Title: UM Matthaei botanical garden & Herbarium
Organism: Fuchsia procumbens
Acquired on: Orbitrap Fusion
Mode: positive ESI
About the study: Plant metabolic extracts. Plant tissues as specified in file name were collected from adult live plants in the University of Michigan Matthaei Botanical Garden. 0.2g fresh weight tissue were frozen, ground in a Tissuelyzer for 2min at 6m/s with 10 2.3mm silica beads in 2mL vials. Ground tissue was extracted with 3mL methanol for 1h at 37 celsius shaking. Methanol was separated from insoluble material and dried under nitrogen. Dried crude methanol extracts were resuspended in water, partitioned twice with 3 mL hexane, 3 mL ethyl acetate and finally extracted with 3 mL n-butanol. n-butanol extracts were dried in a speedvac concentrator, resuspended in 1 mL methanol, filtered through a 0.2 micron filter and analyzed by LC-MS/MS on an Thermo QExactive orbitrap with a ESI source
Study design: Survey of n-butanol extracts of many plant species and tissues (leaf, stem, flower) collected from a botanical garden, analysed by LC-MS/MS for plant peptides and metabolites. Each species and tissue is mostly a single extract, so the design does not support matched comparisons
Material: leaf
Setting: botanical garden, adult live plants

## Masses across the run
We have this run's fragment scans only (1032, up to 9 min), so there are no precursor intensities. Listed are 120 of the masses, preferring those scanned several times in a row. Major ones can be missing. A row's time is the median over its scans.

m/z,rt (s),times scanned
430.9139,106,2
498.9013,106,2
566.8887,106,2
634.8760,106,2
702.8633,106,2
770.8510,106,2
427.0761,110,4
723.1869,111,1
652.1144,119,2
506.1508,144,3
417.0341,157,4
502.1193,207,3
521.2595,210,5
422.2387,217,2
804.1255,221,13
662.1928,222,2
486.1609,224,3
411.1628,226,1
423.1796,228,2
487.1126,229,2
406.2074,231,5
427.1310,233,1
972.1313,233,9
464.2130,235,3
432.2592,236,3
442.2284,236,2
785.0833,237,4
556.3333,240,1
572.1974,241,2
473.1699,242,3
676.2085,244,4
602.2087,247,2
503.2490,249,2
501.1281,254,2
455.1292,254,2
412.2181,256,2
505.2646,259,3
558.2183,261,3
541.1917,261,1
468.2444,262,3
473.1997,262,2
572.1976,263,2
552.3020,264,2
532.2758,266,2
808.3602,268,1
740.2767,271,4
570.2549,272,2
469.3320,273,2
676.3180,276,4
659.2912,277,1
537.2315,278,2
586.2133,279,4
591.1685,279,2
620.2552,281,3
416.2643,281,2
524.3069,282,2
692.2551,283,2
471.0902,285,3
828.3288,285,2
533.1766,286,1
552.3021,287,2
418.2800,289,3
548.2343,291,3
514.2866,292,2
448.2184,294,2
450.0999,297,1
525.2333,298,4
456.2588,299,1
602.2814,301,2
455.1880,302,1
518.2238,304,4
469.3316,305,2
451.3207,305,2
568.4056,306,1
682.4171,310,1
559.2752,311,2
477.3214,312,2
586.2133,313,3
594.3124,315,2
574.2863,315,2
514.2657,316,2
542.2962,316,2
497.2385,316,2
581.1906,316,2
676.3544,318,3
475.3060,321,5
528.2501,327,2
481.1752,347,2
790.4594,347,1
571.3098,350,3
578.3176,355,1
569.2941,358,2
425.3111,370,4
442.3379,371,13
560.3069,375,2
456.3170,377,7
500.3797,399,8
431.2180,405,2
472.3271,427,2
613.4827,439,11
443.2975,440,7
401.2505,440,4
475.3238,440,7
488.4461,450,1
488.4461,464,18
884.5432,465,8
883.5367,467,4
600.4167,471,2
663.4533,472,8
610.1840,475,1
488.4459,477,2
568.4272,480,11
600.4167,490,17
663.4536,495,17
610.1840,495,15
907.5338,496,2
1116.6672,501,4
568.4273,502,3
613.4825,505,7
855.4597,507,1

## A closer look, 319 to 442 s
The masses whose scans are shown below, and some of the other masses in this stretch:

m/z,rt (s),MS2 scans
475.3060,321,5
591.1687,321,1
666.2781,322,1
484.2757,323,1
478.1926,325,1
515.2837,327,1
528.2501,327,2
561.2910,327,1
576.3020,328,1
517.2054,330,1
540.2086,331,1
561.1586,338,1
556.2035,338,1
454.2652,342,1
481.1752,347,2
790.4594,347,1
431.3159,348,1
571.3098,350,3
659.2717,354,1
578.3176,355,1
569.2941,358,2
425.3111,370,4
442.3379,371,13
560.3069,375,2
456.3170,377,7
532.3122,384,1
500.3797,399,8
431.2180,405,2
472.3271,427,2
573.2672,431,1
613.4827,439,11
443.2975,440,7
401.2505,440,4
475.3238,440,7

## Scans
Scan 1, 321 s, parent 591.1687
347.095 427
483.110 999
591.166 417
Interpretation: Composition C26H32NaO14+; not identified further.
Peaks:
347.095 C12H20NaO10+
483.110 C19H24NaO13+
591.166 C26H32NaO14+ (precursor)

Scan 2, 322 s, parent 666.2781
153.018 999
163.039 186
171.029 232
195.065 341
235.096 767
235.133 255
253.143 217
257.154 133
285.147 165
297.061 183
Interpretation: Best ion formula, uncertain: C32H44NO14+. Another ion of the same compound would help confirm this.
Peaks:
153.018 C7H5O4+
163.039 C9H7O3+
171.029 C7H7O5+
195.065 C10H11O4+
235.096 C13H15O4+
235.133 C14H19O3+
253.143 C14H21O4+
257.154 C17H21O2+
297.061 C13H13O8+

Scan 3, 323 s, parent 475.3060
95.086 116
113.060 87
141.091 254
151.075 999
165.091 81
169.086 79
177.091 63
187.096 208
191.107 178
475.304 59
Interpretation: Composition C28H43O6+; not identified further. Class: Prenol lipids.
Peaks:
95.086 C7H11+
113.060 C6H9O2+
141.091 C8H13O2+
151.075 C9H11O2+
165.091 C10H13O2+
169.086 C9H13O3+
177.091 C11H13O2+
187.096 C9H15O4+
191.107 C12H15O2+
475.304 C28H43O6+ (precursor)

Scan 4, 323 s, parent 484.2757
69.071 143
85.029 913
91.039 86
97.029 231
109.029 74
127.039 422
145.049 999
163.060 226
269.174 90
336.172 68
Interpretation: C21H42NO11+; most likely C21H38O11 as [M+NH4]+. No structure assigned. Class: Fatty Acyls.
Peaks:
69.071 C5H9+
85.029 C4H5O2+
91.039 C3H7O3+
97.029 C5H5O2+
109.029 C6H5O2+
127.039 C6H7O3+
145.049 C6H9O4+
163.060 C6H11O5+

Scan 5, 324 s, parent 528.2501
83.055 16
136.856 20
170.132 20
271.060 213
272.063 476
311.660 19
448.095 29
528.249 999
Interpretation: Best ion formula, uncertain: C24H40NaO11+. The selected precursor is its M+1 isotope peak.

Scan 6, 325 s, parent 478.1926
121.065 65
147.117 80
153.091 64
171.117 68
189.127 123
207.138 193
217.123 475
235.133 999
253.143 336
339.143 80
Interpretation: Best ion formula, uncertain: C20H32NO12+.
Peaks:
121.065 C8H9O+
147.117 C11H15+
153.091 C9H13O2+
171.117 C13H15+
189.127 C13H17O+
207.138 C13H19O2+
217.123 C14H17O2+
235.133 C14H19O3+
253.143 C14H21O4+
339.143 C17H23O7+

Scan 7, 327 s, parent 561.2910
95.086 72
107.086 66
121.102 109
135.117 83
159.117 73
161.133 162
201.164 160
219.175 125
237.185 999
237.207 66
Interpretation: C27H45O12+; most likely C27H44O12 as [M+H]+. No structure assigned. Class: Prenol lipids.
Peaks:
95.086 C7H11+
107.086 C8H11+
121.102 C9H13+
135.117 C10H15+
159.117 C12H15+
161.133 C12H17+
201.164 C15H21+
219.175 C15H23O+
237.185 C15H25O2+

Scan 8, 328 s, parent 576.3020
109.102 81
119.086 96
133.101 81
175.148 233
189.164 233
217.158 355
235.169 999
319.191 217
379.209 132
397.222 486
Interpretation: C27H46NO12+; most likely C27H42O12 as [M+NH4]+. No structure assigned.
Peaks:
109.102 C8H13+
119.086 C9H11+
133.101 C10H13+
175.148 C13H19+
189.164 C14H21+
217.158 C15H21O+
235.169 C15H23O2+
319.191 C19H27O4+
397.222 C21H33O7+

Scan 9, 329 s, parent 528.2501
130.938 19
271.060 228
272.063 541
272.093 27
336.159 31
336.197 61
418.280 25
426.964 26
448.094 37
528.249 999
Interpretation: Best ion formula, uncertain: C24H40NaO11+. The selected precursor is its M+1 isotope peak.

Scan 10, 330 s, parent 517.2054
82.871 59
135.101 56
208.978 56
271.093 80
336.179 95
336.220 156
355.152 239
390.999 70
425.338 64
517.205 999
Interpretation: Best ion formula, uncertain: C25H34NaO10+. A better scan would help confirm this.

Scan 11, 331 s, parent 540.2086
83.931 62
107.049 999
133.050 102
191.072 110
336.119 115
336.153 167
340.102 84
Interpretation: C25H34NO12+; most likely C25H30O12 as [M+NH4]+. No structure assigned. A better scan would help confirm this.
Peaks:
107.049 C7H7O+
133.050 C5H9O4+
340.102 C15H18NO8+

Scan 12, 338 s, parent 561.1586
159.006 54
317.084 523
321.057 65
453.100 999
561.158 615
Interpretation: C25H30NaO13+; most likely C25H30O13 as [M+Na]+. No structure assigned.
Peaks:
159.006 C7H4NaO3+
317.084 C11H18NaO9+
321.057 C13H14NaO8+
453.100 C18H22NaO12+
561.158 C25H30NaO13+ (precursor)

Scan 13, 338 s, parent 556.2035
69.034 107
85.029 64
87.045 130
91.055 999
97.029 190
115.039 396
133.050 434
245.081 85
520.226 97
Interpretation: Elutes with scan 12, and together they fit one molecule, C25H30O13, as [M+Na]+ there and [M+NH4]+ here. So this ion is probably C25H34NO13+.
Peaks:
69.034 C4H5O+
85.029 C4H5O2+
87.045 C4H7O2+
91.055 C7H7+
97.029 C5H5O2+
115.039 C5H7O3+
133.050 C5H9O4+
245.081 C14H13O4+
Candidates for C25H30O13 [M+NH4]+, with the chance of each:
O=C(OCc1ccccc1)c1c(O)cccc1OC1OC(COC2OCC(O)(CO)C2O)C(O)C(O)C1O 0.07
O=C(OCc1ccccc1)c1c(O)cccc1OC1OC(CO)C(O)C(O)C1OC1OCC(O)(CO)C1O 0.04
none of these 0.89

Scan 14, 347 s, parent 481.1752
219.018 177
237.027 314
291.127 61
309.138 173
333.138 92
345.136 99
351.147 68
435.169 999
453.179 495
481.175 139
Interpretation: Candidate ion formulas, none certain: C21H29N4O7S+ 0.28. Losses from the precursor: CO to 453.179, CH2O2 to 435.169.

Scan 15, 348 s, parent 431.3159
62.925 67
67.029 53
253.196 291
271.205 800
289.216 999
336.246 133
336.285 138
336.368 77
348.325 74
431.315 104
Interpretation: C27H43O4+; most likely C27H42O4 as [M+H]+. No structure assigned.
Peaks:
253.196 C19H25+
271.205 C19H27O+
289.216 C19H29O2+
431.315 C27H43O4+ (precursor)
Candidates for C27H42O4 [M+H]+, with the chance of each:
1beta-Hydroxycrabbogenin, C=C1CCC2(OC1)OC1CC3C4CCC5CC(O)CC(O)C5(C)C4CCC3(C)C1C2C 0.10
CC1C2C(CC3C4CCC5CC(O)CCC5(C)C4C=CC32C)OC12CCC(C)(O)CO2 0.03
none of these 0.87

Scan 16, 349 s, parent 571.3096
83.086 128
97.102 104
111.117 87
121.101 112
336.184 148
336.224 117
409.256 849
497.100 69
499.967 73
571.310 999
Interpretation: Losses from the precursor: C6H10O5 to 409.256. Low-mass fragments fit 121.101 C9H13+, 111.117 C8H15+, 83.086 C6H11+.

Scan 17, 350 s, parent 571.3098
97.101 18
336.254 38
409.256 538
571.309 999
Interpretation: Best ion formula, uncertain: C29H47O11+. Another ion of the same compound would help confirm this.

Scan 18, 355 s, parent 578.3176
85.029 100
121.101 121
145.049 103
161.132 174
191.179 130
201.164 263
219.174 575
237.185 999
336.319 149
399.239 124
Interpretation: C27H48NO12+; most likely C27H44O12 as [M+NH4]+. No structure assigned.
Peaks:
85.029 C4H5O2+
121.101 C9H13+
145.049 C6H9O4+
161.132 C12H17+
191.179 C14H23+
201.164 C15H21+
219.174 C15H23O+
237.185 C15H25O2+
399.239 C21H35O7+

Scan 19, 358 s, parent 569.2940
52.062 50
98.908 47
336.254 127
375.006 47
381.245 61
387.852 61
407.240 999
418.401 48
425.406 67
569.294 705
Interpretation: Best ion formula, uncertain: C27H46NaO11+. A better scan would help confirm this.
Peaks:
407.240 C21H36NaO6+
569.294 C27H46NaO11+ (precursor)

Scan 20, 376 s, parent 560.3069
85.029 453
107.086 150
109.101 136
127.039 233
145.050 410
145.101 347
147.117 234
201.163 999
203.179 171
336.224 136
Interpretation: C27H46NO11+; most likely C27H42O11 as [M+NH4]+. No structure assigned.
Peaks:
85.029 C4H5O2+
107.086 C8H11+
109.101 C8H13+
127.039 C6H7O3+
145.050 C6H9O4+
145.101 C11H13+
147.117 C11H15+
201.163 C15H21+
203.179 C15H23+

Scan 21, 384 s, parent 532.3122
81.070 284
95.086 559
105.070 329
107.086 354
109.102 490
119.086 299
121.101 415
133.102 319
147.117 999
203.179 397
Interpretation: C26H46NO10+; most likely C26H42O10 as [M+NH4]+. No structure assigned.
Peaks:
81.070 C6H9+
95.086 C7H11+
105.070 C8H9+
107.086 C8H11+
109.102 C8H13+
119.086 C9H11+
121.101 C9H13+
133.102 C10H13+
147.117 C11H15+
203.179 C15H23+

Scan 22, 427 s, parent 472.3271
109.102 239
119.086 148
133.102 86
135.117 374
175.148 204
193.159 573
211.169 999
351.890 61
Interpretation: Best ion formula, uncertain: C25H46NO7+.
Peaks:
109.102 C8H13+
119.086 C9H11+
133.102 C10H13+
135.117 C10H15+
175.148 C13H19+
193.159 C13H21O+
211.169 C13H23O2+

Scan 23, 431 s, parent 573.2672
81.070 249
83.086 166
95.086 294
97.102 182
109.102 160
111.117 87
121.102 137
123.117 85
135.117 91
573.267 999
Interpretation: Best ion formula, uncertain: C29H42NaO10+. Another ion of the same compound would help confirm this.
Peaks:
81.070 C6H9+
83.086 C6H11+
95.086 C7H11+
97.102 C7H13+
109.102 C8H13+
111.117 C8H15+
121.102 C9H13+
123.117 C9H15+
135.117 C10H15+
573.267 C29H42NaO10+ (precursor)

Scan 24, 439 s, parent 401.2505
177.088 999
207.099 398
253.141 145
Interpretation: Best ion formula, uncertain: C17H33N6O5+. Another ion of the same compound would help confirm this.
Peaks:
177.088 C7H9N6+
253.141 C10H17N6O2+

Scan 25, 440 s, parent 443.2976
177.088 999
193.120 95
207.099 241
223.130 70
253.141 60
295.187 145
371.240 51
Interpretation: Not annotated.

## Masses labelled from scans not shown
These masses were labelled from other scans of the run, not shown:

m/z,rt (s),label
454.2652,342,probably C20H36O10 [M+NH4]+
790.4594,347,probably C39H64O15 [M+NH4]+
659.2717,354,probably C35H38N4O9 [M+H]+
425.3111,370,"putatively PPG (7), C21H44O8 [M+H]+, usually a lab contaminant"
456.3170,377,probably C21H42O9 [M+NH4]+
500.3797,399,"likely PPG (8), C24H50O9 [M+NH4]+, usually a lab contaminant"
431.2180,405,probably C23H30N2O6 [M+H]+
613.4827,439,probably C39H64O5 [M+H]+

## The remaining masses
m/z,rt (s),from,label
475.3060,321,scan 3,C28H43O6+
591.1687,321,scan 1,C26H32NaO14+
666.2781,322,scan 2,tentatively C32H44NO14+
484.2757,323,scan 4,probably C21H38O11 [M+NH4]+
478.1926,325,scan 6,tentatively C20H32NO12+
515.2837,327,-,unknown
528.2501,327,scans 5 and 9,perhaps an isotope peak of C24H40NaO11+
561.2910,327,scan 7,probably C27H44O12 [M+H]+
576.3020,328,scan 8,probably C27H42O12 [M+NH4]+
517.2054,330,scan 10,tentatively C25H34NaO10+
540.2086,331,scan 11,probably C25H30O12 [M+NH4]+
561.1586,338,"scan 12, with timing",probably [M+Na]+ of the molecule that gives 556.2035 (C25H30O13)
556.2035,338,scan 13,probably C25H30O13 [M+NH4]+
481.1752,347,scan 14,unknown
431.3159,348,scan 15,probably C27H42O4 [M+H]+
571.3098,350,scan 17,tentatively C29H47O11+
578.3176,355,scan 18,probably C27H44O12 [M+NH4]+
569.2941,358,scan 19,tentatively C27H46NaO11+
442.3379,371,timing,"probably [M+NH4]+ of the molecule that gives 425.3111 (putatively PPG (7)), usually a lab contaminant"
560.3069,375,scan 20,probably C27H42O11 [M+NH4]+
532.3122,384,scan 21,probably C26H42O10 [M+NH4]+
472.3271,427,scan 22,tentatively C25H46NO7+
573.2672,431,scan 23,tentatively C29H42NaO10+
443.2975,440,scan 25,unknown
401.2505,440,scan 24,tentatively C17H33N6O5+
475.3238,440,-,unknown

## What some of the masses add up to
- At 338 s, 2 masses probably come from one molecule, C25H30O13: 556.2035 [M+NH4]+ and 561.1586 [M+Na]+.
- At 370 s, 2 masses probably come from one molecule, putatively PPG (7) (C21H44O8), usually a lab contaminant: 425.3111 [M+H]+ and 442.3379 [M+NH4]+.